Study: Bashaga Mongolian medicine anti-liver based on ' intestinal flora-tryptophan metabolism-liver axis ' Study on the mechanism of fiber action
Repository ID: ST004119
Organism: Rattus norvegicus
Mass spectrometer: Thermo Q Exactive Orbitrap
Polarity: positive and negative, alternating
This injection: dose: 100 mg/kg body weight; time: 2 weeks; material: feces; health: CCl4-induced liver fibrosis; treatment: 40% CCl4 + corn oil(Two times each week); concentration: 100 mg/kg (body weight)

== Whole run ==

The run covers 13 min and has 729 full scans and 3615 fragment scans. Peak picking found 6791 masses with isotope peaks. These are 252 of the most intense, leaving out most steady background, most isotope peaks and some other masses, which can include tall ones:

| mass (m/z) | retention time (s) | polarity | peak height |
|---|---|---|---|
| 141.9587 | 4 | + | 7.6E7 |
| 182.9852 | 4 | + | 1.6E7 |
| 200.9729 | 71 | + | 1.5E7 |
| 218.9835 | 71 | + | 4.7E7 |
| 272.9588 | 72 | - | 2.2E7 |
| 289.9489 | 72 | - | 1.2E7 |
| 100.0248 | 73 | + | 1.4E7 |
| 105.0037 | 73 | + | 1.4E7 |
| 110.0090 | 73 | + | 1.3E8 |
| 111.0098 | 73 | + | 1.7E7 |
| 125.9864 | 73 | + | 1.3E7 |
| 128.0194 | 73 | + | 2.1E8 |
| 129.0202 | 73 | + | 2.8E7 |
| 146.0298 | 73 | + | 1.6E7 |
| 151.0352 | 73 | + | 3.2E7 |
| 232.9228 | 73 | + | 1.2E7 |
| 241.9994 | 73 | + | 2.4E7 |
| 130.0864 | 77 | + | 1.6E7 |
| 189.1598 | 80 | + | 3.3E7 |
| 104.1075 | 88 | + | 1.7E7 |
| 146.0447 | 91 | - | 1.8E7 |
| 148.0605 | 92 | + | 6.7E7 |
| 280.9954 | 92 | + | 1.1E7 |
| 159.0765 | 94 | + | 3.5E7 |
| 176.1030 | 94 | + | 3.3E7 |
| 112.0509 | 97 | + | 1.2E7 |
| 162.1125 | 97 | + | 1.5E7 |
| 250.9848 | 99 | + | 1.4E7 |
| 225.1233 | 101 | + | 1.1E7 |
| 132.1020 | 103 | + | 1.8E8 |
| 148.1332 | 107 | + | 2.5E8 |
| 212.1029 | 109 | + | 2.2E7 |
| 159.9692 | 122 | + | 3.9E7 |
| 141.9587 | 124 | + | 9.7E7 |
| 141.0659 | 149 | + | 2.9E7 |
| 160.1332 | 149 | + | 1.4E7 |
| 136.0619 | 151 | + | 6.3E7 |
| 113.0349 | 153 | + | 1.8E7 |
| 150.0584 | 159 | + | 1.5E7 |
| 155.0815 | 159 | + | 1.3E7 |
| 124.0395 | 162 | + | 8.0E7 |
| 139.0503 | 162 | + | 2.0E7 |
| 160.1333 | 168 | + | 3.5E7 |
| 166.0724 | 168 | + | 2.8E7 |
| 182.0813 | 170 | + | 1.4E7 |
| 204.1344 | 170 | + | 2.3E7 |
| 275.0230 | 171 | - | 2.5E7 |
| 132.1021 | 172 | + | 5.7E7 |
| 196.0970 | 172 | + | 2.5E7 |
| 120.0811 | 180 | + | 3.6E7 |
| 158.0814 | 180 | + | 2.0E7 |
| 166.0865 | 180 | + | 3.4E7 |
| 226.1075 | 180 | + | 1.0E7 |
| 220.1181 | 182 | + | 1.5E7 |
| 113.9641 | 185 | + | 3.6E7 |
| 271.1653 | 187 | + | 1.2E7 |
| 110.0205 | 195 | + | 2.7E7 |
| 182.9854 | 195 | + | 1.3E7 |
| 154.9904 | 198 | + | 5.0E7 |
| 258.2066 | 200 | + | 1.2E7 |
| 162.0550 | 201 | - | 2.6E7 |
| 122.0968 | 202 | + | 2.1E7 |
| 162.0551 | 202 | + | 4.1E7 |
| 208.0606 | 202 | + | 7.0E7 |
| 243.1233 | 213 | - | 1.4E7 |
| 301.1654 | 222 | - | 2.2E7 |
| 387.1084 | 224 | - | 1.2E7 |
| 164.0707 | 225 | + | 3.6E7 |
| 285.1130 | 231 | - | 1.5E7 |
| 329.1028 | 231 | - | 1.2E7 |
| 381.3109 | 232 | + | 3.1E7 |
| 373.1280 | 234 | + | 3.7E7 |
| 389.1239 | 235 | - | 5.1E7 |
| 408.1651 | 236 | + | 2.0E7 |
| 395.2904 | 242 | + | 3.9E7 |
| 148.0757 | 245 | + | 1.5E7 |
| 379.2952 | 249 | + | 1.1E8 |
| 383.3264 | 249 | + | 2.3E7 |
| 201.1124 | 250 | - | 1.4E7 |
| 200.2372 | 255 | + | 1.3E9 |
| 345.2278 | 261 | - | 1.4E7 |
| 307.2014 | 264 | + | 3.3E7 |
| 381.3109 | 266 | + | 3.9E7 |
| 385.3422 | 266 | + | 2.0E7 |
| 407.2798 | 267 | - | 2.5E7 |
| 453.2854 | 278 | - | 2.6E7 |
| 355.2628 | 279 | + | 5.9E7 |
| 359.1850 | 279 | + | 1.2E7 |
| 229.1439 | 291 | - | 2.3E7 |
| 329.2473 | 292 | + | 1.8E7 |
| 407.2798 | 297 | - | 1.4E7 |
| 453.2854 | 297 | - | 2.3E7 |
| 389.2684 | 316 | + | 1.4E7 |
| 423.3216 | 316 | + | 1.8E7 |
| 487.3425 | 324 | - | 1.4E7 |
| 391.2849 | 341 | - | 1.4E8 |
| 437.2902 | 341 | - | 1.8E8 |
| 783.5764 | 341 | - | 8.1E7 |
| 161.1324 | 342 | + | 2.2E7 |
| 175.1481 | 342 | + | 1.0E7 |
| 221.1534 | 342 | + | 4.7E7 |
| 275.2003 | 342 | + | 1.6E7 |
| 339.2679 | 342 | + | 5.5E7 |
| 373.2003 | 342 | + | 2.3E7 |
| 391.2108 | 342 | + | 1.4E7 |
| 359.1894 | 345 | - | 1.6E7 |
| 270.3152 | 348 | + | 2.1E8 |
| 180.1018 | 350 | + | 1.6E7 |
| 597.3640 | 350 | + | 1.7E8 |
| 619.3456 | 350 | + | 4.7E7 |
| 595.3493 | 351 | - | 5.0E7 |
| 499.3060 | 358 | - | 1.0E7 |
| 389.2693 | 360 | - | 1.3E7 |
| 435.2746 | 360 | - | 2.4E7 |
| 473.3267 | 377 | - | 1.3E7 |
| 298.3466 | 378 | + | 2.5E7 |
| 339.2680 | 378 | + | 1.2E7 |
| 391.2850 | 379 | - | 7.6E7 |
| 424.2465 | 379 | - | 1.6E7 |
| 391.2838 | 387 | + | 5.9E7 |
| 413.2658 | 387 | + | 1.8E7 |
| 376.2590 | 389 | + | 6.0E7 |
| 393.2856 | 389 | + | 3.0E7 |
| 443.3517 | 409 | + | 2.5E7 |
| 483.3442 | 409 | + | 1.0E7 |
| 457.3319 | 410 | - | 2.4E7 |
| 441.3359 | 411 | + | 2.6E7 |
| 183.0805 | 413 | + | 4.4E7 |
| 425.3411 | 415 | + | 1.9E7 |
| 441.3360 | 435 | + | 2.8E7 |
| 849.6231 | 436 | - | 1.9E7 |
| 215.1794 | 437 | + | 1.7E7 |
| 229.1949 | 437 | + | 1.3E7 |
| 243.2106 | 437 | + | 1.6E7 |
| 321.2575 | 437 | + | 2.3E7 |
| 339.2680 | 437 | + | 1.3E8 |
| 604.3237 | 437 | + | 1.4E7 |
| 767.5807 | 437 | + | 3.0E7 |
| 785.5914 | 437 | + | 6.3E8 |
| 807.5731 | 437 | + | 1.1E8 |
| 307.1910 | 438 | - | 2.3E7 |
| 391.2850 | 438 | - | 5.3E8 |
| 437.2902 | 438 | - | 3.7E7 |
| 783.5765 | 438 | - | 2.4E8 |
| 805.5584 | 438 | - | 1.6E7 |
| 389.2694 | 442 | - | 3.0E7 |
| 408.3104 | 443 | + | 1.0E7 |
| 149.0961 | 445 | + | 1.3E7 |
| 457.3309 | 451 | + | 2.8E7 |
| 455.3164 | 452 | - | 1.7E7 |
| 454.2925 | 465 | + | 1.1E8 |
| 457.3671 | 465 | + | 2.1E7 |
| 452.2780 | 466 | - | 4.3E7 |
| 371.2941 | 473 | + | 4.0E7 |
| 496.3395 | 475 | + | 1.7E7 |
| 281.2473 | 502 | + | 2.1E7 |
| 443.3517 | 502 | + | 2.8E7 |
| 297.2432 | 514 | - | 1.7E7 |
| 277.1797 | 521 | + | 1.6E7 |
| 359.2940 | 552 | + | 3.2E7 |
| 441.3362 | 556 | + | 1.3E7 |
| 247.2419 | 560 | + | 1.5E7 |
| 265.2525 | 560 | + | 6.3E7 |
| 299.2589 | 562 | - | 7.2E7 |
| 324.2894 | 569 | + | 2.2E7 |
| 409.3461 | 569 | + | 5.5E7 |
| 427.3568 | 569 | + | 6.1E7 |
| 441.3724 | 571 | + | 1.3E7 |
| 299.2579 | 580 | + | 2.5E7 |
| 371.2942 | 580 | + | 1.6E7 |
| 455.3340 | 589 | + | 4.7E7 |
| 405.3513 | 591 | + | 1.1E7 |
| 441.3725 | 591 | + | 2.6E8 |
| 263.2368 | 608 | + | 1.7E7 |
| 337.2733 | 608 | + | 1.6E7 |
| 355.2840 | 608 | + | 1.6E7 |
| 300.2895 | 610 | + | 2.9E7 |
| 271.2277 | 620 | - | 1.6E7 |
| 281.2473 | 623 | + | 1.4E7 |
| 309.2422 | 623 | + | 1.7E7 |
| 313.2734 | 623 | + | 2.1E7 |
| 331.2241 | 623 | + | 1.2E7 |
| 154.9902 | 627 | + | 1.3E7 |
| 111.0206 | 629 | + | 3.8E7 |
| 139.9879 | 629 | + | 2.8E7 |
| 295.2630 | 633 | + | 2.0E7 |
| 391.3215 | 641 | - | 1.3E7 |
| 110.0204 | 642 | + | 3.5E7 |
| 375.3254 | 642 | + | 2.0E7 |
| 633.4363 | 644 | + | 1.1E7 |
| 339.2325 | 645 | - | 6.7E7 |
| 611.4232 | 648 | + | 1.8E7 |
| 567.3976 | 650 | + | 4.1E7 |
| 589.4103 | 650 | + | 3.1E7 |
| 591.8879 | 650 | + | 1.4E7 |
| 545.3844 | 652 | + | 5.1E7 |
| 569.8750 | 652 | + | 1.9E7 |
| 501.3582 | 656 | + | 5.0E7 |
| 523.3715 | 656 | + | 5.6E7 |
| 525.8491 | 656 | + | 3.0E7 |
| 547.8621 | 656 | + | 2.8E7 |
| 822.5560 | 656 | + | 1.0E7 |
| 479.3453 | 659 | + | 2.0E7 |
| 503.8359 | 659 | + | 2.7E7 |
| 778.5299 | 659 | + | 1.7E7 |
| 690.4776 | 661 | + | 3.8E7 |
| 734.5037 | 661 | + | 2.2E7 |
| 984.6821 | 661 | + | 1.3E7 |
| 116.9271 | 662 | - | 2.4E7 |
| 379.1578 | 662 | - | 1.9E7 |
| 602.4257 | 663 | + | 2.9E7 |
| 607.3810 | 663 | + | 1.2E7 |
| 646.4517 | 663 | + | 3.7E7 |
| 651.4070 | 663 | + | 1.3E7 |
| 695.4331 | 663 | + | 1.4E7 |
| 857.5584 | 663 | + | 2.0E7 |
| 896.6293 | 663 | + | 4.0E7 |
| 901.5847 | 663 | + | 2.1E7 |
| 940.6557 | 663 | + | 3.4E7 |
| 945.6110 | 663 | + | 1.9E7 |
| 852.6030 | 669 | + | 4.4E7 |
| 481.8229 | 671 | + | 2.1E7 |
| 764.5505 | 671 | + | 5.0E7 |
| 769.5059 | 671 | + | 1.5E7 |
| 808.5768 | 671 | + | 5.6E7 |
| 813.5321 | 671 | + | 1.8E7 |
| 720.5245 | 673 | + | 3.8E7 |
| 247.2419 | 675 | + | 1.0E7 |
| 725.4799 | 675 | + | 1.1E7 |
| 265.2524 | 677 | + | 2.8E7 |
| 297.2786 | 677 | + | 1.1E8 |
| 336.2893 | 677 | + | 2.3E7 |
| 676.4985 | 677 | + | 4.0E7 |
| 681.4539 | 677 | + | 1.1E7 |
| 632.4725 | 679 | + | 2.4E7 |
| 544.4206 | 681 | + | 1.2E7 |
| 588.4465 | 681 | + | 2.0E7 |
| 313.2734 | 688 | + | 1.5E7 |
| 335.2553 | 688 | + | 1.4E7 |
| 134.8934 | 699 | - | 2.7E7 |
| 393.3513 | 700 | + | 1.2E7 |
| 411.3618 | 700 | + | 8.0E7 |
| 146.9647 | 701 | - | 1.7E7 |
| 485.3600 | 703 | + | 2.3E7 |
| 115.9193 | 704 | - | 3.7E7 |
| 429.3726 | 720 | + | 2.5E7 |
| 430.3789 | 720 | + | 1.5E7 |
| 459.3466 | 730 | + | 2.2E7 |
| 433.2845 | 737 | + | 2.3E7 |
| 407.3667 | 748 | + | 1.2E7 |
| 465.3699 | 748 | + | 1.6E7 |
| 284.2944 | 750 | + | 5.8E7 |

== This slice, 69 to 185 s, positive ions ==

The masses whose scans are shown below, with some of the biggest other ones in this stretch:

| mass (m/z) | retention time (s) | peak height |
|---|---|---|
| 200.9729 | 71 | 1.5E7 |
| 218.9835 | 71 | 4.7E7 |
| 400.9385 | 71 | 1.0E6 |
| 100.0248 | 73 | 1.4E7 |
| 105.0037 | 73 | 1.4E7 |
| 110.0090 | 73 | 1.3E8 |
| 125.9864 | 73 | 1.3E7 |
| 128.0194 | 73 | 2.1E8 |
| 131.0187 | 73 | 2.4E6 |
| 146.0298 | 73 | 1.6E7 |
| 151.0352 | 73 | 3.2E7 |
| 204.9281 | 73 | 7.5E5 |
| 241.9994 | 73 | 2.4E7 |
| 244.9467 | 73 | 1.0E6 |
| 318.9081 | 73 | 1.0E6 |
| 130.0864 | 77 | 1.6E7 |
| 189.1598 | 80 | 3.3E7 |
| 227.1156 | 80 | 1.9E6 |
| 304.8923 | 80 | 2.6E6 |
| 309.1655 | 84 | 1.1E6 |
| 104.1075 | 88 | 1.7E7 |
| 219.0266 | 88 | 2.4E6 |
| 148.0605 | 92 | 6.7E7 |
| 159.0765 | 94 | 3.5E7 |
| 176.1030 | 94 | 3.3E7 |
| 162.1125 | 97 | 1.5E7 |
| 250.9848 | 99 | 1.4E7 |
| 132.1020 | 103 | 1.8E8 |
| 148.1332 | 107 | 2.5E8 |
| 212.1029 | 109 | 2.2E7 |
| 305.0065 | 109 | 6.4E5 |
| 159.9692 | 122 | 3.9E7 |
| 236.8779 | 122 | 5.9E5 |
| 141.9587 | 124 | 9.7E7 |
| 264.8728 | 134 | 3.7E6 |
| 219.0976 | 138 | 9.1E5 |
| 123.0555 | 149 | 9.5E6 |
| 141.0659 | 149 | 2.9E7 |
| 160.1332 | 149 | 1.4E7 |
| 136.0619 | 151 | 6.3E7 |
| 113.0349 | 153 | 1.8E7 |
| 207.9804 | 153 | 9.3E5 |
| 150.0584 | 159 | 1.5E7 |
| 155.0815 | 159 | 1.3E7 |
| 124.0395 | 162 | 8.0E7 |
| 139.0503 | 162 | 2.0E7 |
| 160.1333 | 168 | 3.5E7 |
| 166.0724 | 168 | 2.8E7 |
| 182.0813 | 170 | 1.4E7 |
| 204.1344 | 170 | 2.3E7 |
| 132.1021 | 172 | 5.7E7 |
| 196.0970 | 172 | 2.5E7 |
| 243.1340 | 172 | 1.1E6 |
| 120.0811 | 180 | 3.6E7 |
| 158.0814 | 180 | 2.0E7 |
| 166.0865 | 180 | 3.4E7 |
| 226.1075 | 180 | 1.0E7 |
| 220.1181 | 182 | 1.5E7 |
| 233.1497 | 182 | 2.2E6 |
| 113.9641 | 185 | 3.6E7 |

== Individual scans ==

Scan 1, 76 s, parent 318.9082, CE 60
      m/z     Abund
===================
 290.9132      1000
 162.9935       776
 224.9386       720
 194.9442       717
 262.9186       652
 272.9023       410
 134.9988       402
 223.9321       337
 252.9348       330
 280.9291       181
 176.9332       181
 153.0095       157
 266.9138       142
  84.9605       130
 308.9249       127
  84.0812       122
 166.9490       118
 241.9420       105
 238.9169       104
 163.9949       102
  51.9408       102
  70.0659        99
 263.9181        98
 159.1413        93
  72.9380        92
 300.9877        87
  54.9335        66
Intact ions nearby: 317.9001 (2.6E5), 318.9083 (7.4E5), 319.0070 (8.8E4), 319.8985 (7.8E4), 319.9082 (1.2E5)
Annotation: Likely inorganic or metal-containing ion.

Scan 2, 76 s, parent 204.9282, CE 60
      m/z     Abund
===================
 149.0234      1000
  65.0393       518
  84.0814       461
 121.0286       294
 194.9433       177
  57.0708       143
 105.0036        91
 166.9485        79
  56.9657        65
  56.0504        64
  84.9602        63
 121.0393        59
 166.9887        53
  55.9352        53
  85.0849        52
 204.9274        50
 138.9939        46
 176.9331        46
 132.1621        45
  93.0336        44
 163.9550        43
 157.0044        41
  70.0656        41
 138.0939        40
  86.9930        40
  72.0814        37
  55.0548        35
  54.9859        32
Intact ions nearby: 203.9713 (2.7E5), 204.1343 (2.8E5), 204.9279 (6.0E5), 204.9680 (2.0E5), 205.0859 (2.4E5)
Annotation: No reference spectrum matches. No confident formula. The spectrum may be mixed.

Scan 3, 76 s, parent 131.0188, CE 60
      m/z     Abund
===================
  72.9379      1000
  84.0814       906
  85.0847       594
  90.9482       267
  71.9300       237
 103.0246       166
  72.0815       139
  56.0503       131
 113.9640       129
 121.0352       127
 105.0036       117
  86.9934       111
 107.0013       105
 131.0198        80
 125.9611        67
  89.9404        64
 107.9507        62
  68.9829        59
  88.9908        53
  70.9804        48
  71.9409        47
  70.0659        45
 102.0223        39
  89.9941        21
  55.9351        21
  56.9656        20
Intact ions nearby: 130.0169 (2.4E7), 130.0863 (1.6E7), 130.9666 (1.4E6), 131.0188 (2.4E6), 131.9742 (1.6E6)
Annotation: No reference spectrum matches. No confident formula. The spectrum may be mixed.

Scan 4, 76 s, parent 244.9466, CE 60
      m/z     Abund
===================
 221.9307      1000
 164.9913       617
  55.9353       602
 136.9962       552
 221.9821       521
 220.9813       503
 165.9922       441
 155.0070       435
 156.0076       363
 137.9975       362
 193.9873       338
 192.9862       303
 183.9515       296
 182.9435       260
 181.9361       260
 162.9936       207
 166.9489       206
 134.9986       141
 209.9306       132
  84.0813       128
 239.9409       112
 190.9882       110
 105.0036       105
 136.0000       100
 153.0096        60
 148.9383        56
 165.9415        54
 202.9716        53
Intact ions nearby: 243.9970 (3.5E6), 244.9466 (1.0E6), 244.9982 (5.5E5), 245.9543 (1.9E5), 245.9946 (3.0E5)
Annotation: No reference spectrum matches. No confident formula. Precursor loses SO3 to 164.9913.

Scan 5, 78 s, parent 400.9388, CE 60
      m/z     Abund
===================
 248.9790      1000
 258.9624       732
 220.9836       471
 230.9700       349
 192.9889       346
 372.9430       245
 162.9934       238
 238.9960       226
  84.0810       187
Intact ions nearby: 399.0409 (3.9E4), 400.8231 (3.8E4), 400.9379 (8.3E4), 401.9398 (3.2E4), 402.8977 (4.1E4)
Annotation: Likely inorganic or metal-containing ion.

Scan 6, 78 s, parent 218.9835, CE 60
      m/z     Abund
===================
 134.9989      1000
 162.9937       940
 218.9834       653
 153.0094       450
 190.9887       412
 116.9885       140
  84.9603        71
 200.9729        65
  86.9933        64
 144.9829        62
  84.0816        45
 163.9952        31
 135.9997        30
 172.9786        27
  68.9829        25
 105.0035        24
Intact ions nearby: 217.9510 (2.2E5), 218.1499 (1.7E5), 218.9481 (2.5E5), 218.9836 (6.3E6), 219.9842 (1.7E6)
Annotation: Likely calcium adduct ion: CaC8H5NO4+.

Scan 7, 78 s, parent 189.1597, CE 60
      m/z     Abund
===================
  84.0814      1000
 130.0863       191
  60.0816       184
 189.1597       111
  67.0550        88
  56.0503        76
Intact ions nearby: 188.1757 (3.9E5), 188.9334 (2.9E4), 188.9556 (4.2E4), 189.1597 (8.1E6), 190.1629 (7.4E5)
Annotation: Neutral formula C9H20N2O2 ([M+H]+); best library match Nepsilon,nepsilon,nepsilon-trimethyllysine, SMILES C[N+](C)(C)CCCCC(N)C(=O)[O-].
Peaks:
m/z 56.0503 C3H6N+ loss of C6H15NO2
m/z 60.0816 C3H10N+ protonated trimethylamine
m/z 67.0550 C5H7+
m/z 84.0814 C5H10N+ loss of C4H11NO2
m/z 130.0863 C6H12NO2+ loss of C3H9N
m/z 189.1597 precursor

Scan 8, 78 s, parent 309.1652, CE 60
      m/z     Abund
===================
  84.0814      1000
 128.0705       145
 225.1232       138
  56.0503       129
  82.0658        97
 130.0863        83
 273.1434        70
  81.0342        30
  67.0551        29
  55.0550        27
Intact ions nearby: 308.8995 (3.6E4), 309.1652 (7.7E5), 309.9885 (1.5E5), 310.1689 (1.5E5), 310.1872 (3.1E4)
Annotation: Tentatively fructosyl-lysine, NC(CCCCNCC(=O)C(O)C(O)C(O)CO)C(=O)O (C12H24N2O7, [M+H]+). Likely class: Carboxylic acids and derivatives.
Candidates for C12H24N2O7 [M+H]+, with the chance of each:
fructosyl-lysine, NC(CCCCNCC(=O)C(O)C(O)C(O)CO)C(=O)O, p=0.70
not listed, p=0.30
Peaks:
m/z 56.0503 C3H6N+
m/z 82.0658 C5H8N+
m/z 84.0814 C5H10N+
m/z 128.0705 C6H10NO2+ loss of C6H15NO5
m/z 130.0863 C6H12NO2+ loss of C6H13NO5

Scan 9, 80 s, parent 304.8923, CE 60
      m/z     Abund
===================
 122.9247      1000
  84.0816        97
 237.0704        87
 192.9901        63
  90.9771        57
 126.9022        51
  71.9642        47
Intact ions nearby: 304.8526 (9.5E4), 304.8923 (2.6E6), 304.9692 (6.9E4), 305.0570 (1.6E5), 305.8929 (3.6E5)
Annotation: Likely inorganic or metal-containing ion.

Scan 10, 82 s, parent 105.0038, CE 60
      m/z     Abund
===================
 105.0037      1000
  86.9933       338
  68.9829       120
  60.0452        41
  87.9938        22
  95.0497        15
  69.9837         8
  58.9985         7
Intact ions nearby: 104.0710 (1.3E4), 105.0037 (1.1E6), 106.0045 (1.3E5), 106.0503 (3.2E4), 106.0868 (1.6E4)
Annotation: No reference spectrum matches. No confident formula. Precursor loses H2O to 86.9933, 2 H2O to 68.9829.

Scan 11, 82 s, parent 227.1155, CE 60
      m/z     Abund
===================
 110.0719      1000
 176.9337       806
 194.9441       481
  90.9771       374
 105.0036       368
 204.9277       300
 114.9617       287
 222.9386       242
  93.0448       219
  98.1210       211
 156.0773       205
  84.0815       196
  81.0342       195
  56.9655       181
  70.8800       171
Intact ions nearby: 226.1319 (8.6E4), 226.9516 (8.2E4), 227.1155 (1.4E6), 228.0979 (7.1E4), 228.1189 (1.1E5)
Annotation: Appears at about the same time as scan 7, and together they fit one molecule, C9H20N2O2, as [M+H]+ there and [M+K]+ here. That would make the ion C9H20KN2O2+.

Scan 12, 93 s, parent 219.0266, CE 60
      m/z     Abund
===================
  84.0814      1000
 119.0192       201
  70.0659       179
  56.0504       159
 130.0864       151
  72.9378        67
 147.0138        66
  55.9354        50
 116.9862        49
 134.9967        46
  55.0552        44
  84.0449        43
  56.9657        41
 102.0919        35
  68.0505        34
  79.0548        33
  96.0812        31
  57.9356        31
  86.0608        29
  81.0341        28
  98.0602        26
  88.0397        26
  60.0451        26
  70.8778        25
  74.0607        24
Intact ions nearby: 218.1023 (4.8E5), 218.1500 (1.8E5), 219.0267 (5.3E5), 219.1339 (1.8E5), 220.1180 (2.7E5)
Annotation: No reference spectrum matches. No confident formula.

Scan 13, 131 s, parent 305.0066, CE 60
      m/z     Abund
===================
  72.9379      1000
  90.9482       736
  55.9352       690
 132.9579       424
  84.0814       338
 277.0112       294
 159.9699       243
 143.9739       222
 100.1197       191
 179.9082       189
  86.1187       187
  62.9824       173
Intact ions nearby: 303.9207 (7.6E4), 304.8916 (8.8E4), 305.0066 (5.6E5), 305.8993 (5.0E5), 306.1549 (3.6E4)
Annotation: Likely inorganic or metal-containing ion.

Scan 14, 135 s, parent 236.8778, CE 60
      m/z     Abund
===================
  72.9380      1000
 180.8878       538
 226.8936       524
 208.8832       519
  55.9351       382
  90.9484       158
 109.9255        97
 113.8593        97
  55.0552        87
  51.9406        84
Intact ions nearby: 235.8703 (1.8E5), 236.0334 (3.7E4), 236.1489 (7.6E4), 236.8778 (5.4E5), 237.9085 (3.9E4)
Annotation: Likely inorganic or metal-containing ion.

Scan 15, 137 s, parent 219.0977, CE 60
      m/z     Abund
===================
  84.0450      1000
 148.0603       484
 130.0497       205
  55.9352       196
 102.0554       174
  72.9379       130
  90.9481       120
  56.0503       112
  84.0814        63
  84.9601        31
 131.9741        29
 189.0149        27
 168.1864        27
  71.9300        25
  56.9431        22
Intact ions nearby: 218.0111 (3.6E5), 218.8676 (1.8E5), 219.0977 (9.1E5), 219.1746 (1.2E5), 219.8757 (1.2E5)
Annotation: [M+H]+ of C8H14N2O5; probably Alanine glutamate, CC(N)C(=O)NC(CCC(=O)O)C(=O)O or a near isomer.
Peaks:
m/z 56.0503 C3H6N+ loss of C5H9NO5
m/z 84.0450 C4H6NO+ loss of C4H9NO4
m/z 84.0814 C5H10N+ loss of C3H5NO5
m/z 102.0554 C4H8NO2+ loss of C4H7NO3
m/z 130.0497 C5H8NO3+ loss of C3H7NO2
m/z 148.0603 C5H10NO4+ loss of C3H5NO

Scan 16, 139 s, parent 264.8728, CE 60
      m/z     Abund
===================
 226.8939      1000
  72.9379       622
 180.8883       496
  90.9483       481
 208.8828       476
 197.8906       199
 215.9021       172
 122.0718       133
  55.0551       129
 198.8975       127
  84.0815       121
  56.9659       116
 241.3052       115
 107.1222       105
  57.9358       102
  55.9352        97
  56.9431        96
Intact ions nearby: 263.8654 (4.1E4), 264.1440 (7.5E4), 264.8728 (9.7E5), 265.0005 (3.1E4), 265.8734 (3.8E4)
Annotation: Likely inorganic or metal-containing ion.

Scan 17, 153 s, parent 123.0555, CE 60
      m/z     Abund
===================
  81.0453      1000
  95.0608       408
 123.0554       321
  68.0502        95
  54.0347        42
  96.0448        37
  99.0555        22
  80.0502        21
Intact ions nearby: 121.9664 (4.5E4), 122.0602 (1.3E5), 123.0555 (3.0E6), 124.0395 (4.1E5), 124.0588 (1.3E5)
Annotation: Tentatively imidazole propionate, O=C(O)CCc1c[nH]cn1 (C6H8N2O2, [M+H-H2O]+).
Candidates for C6H8N2O2 [M+H-H2O]+, with the chance of each:
imidazole propionate, O=C(O)CCc1c[nH]cn1, p=0.52
not listed, p=0.48
Peaks:
m/z 54.0347 C3H4N+ loss of C3H3NO
m/z 68.0502 C4H6N+ loss of C2HNO
m/z 81.0453 C4H5N2+ loss of C2H2O
m/z 95.0608 C5H7N2+ loss of CO
m/z 123.0554 precursor

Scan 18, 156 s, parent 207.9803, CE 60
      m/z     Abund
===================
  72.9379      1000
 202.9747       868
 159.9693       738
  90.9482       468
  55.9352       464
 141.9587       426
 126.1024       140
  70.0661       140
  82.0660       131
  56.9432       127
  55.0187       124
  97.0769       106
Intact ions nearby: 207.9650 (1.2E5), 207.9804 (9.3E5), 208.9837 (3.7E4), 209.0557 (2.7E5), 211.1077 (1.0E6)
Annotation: Likely inorganic or metal-containing ion.

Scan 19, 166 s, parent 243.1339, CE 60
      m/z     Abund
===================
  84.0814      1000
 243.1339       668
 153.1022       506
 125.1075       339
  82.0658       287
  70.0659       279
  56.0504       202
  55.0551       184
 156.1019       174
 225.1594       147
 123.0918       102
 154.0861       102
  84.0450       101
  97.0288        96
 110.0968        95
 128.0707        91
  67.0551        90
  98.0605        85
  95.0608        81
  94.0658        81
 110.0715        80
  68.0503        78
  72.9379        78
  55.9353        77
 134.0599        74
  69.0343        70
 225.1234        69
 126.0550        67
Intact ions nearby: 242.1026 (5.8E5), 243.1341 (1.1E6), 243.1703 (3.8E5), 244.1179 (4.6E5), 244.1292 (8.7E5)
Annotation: Ion formula probably C11H19N2O4+.
Peaks:
m/z 55.0551 C4H7+ loss of C7H12N2O4
m/z 56.0504 C3H6N+ loss of C8H13NO4
m/z 67.0551 C5H7+ loss of C6H12N2O4
m/z 68.0503 C4H6N+ loss of C7H13NO4
m/z 69.0343 C4H5O+ loss of C7H14N2O3
m/z 70.0659 C4H8N+ loss of C7H11NO4
m/z 82.0658 C5H8N+ loss of C6H11NO4
m/z 84.0450 C4H6NO+ loss of C7H13NO3
m/z 84.0814 C5H10N+ loss of C6H9NO4
m/z 94.0658 C6H8N+ loss of C5H11NO4
m/z 95.0608 C5H7N2+ loss of C6H12O4
m/z 97.0288 C5H5O2+ loss of C6H14N2O2
m/z 98.0605 C5H8NO+ loss of C6H11NO3
m/z 110.0968 C7H12N+ loss of C4H7NO4
m/z 123.0918 C7H11N2+ loss of C4H8O4
m/z 125.1075 C7H13N2+ loss of C4H6O4
m/z 126.0550 C6H8NO2+ loss of C5H11NO2
m/z 128.0707 C6H10NO2+ loss of C5H9NO2
m/z 134.0599 C8H8NO+
m/z 153.1022 C8H13N2O+ loss of C3H6O3
m/z 154.0861 C8H12NO2+ loss of C3H7NO2
m/z 156.1019 C8H14NO2+ loss of C3H5NO2
m/z 225.1234 C11H17N2O3+ loss of H2O
m/z 243.1339 precursor

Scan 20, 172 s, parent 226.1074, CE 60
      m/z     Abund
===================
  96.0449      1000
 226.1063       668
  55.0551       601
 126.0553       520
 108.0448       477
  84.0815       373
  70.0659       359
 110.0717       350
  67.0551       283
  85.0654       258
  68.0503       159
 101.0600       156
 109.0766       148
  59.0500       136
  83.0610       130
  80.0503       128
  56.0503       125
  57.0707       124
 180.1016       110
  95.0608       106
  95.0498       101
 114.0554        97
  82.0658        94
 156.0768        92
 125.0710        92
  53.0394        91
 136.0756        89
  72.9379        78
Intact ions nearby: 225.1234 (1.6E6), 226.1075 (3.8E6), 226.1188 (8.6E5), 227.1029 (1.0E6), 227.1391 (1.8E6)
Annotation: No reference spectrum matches. No confident formula. Precursor loses C6H10O4 to 80.0503. Small ions: 126.0553 C6H8NO2+, 114.0554 C5H8NO2+, 110.0717 C5H8N3+, 109.0766 C6H9N2+, 108.0448 C6H6NO+, 101.0600 C5H9O2+, 96.0449 C5H6NO+, 95.0608 C5H7N2+, 95.0498 C6H7O+, 85.0654 C5H9O+, 84.0815 C5H10N+, 83.0610 C4H7N2+, 82.0658 C5H8N+. Often a marker: 110.0717 (histidine immonium), 84.0815 (lysine or pipecolate immonium); isomers are possible.

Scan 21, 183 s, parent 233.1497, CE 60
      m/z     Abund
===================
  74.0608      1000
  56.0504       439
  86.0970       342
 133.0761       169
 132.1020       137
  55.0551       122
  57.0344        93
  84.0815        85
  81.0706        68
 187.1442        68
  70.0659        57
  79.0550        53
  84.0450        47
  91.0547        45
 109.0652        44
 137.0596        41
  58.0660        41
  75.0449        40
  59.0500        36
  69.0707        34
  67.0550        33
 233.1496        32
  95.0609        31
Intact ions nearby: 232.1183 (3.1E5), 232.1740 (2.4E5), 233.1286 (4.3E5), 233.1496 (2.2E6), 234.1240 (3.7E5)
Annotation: Ion C10H21N2O4+, likely [M+H]+ of C10H20N2O4; structure open. Likely class: Carboxylic acids and derivatives.
Candidates for C10H20N2O4 [M+H]+, with the chance of each:
Threonylleucine, CC(C)CC(NC(=O)C(N)C(C)O)C(=O)O, p=0.08
Thr-Ile, CCC(C)C(NC(=O)C(N)C(C)O)C(=O)O, p=0.04
not listed, p=0.88
Peaks:
m/z 55.0551 C4H7+ loss of C6H14N2O4
m/z 56.0504 C3H6N+ loss of C7H15NO4
m/z 57.0344 C3H5O+ loss of C7H16N2O3
m/z 58.0660 C3H8N+ loss of C7H13NO4
m/z 70.0659 C4H8N+ loss of C6H13NO4
m/z 74.0608 C3H8NO+ loss of C7H13NO3
m/z 75.0449 C3H7O2+ loss of C7H14N2O2
m/z 79.0550 C6H7+
m/z 81.0706 C6H9+ loss of C4H12N2O4
m/z 84.0450 C4H6NO+ loss of C6H15NO3
m/z 84.0815 C5H10N+ loss of C5H11NO4
m/z 86.0970 C5H12N+ loss of C5H9NO4
m/z 91.0547 C7H7+
m/z 109.0652 C7H9O+
m/z 132.1020 C6H14NO2+ loss of C4H7NO2
m/z 133.0761 C8H9N2+
m/z 137.0596 C8H9O2+
m/z 187.1442 C9H19N2O2+ loss of CH2O2
m/z 233.1496 precursor

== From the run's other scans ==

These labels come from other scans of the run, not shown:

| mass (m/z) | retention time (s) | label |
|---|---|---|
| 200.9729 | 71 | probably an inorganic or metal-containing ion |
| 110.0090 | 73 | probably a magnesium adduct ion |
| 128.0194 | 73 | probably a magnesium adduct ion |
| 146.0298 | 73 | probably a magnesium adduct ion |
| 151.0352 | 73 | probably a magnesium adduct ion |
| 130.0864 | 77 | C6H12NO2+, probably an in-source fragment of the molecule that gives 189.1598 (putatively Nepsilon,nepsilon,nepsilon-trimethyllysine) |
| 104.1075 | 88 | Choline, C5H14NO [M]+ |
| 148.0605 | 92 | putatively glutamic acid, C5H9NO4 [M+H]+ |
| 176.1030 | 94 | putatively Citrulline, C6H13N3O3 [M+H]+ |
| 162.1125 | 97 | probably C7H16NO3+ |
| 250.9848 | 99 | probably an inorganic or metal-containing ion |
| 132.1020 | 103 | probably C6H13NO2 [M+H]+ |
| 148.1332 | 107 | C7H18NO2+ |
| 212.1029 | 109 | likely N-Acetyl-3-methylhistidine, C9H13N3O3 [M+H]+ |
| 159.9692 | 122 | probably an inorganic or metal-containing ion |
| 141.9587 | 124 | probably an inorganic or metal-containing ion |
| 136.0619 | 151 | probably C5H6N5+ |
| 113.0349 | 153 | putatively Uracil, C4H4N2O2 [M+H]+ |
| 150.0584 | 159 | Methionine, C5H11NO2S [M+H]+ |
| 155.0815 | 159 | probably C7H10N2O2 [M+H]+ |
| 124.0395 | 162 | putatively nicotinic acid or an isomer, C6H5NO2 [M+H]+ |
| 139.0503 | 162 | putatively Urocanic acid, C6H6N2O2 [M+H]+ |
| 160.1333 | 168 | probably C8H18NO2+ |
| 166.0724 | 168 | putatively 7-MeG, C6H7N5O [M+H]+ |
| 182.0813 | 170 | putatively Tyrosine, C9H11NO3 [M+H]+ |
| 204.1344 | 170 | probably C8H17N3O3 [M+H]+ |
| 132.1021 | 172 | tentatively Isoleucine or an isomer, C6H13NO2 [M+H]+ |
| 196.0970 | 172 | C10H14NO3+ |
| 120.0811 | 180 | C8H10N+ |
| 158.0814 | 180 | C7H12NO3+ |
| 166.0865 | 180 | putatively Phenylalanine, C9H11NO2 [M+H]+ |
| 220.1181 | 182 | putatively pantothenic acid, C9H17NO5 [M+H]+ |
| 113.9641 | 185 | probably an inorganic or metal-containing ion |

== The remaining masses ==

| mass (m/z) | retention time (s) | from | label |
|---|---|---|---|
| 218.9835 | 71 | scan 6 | probably a calcium adduct ion |
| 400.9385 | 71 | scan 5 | probably an inorganic or metal-containing ion |
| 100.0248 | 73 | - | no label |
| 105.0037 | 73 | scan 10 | no label |
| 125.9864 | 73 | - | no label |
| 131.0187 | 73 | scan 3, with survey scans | probably an isotope peak of 128.0194 |
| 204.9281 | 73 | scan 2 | no label |
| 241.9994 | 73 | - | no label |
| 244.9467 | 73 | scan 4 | no label |
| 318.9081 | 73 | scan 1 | probably an inorganic or metal-containing ion |
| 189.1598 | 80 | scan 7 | putatively Nepsilon,nepsilon,nepsilon-trimethyllysine, C9H20N2O2 [M+H]+ |
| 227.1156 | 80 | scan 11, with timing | probably [M+K]+ of the molecule that gives 189.1598 (putatively Nepsilon,nepsilon,nepsilon-trimethyllysine) |
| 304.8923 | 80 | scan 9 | probably an inorganic or metal-containing ion |
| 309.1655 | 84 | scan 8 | tentatively fructosyl-lysine, C12H24N2O7 [M+H]+ |
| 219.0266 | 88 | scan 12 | no label |
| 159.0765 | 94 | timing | probably [M+H-NH3]+ of the molecule that gives 176.1030 (putatively Citrulline) |
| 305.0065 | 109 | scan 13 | probably an inorganic or metal-containing ion |
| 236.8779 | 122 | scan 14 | probably an inorganic or metal-containing ion |
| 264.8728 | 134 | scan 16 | probably an inorganic or metal-containing ion |
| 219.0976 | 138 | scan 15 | likely Alanine glutamate or an isomer, C8H14N2O5 [M+H]+ |
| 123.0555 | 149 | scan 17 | tentatively imidazole propionate, C6H8N2O2 [M+H-H2O]+ |
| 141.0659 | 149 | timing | probably [M+H]+ of the molecule that gives 123.0555 (tentatively imidazole propionate) |
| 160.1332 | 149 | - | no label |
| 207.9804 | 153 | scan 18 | probably an inorganic or metal-containing ion |
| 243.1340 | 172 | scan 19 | tentatively C11H19N2O4+ |
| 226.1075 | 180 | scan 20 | no label |
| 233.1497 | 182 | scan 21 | probably C10H20N2O4 [M+H]+ |

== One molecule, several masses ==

- At 80 s, 3 masses probably come from one molecule, putatively Nepsilon,nepsilon,nepsilon-trimethyllysine (C9H20N2O2): 189.1598 [M+H]+, 227.1156 [M+K]+ and 130.0864 fragment.
- At 94 s, 2 masses probably come from one molecule, putatively Citrulline (C6H13N3O3): 176.1030 [M+H]+ and 159.0765 [M+H-NH3]+.
- At 149 s, 2 masses probably come from one molecule, tentatively imidazole propionate (C6H8N2O2): 123.0555 [M+H-H2O]+ and 141.0659 [M+H]+.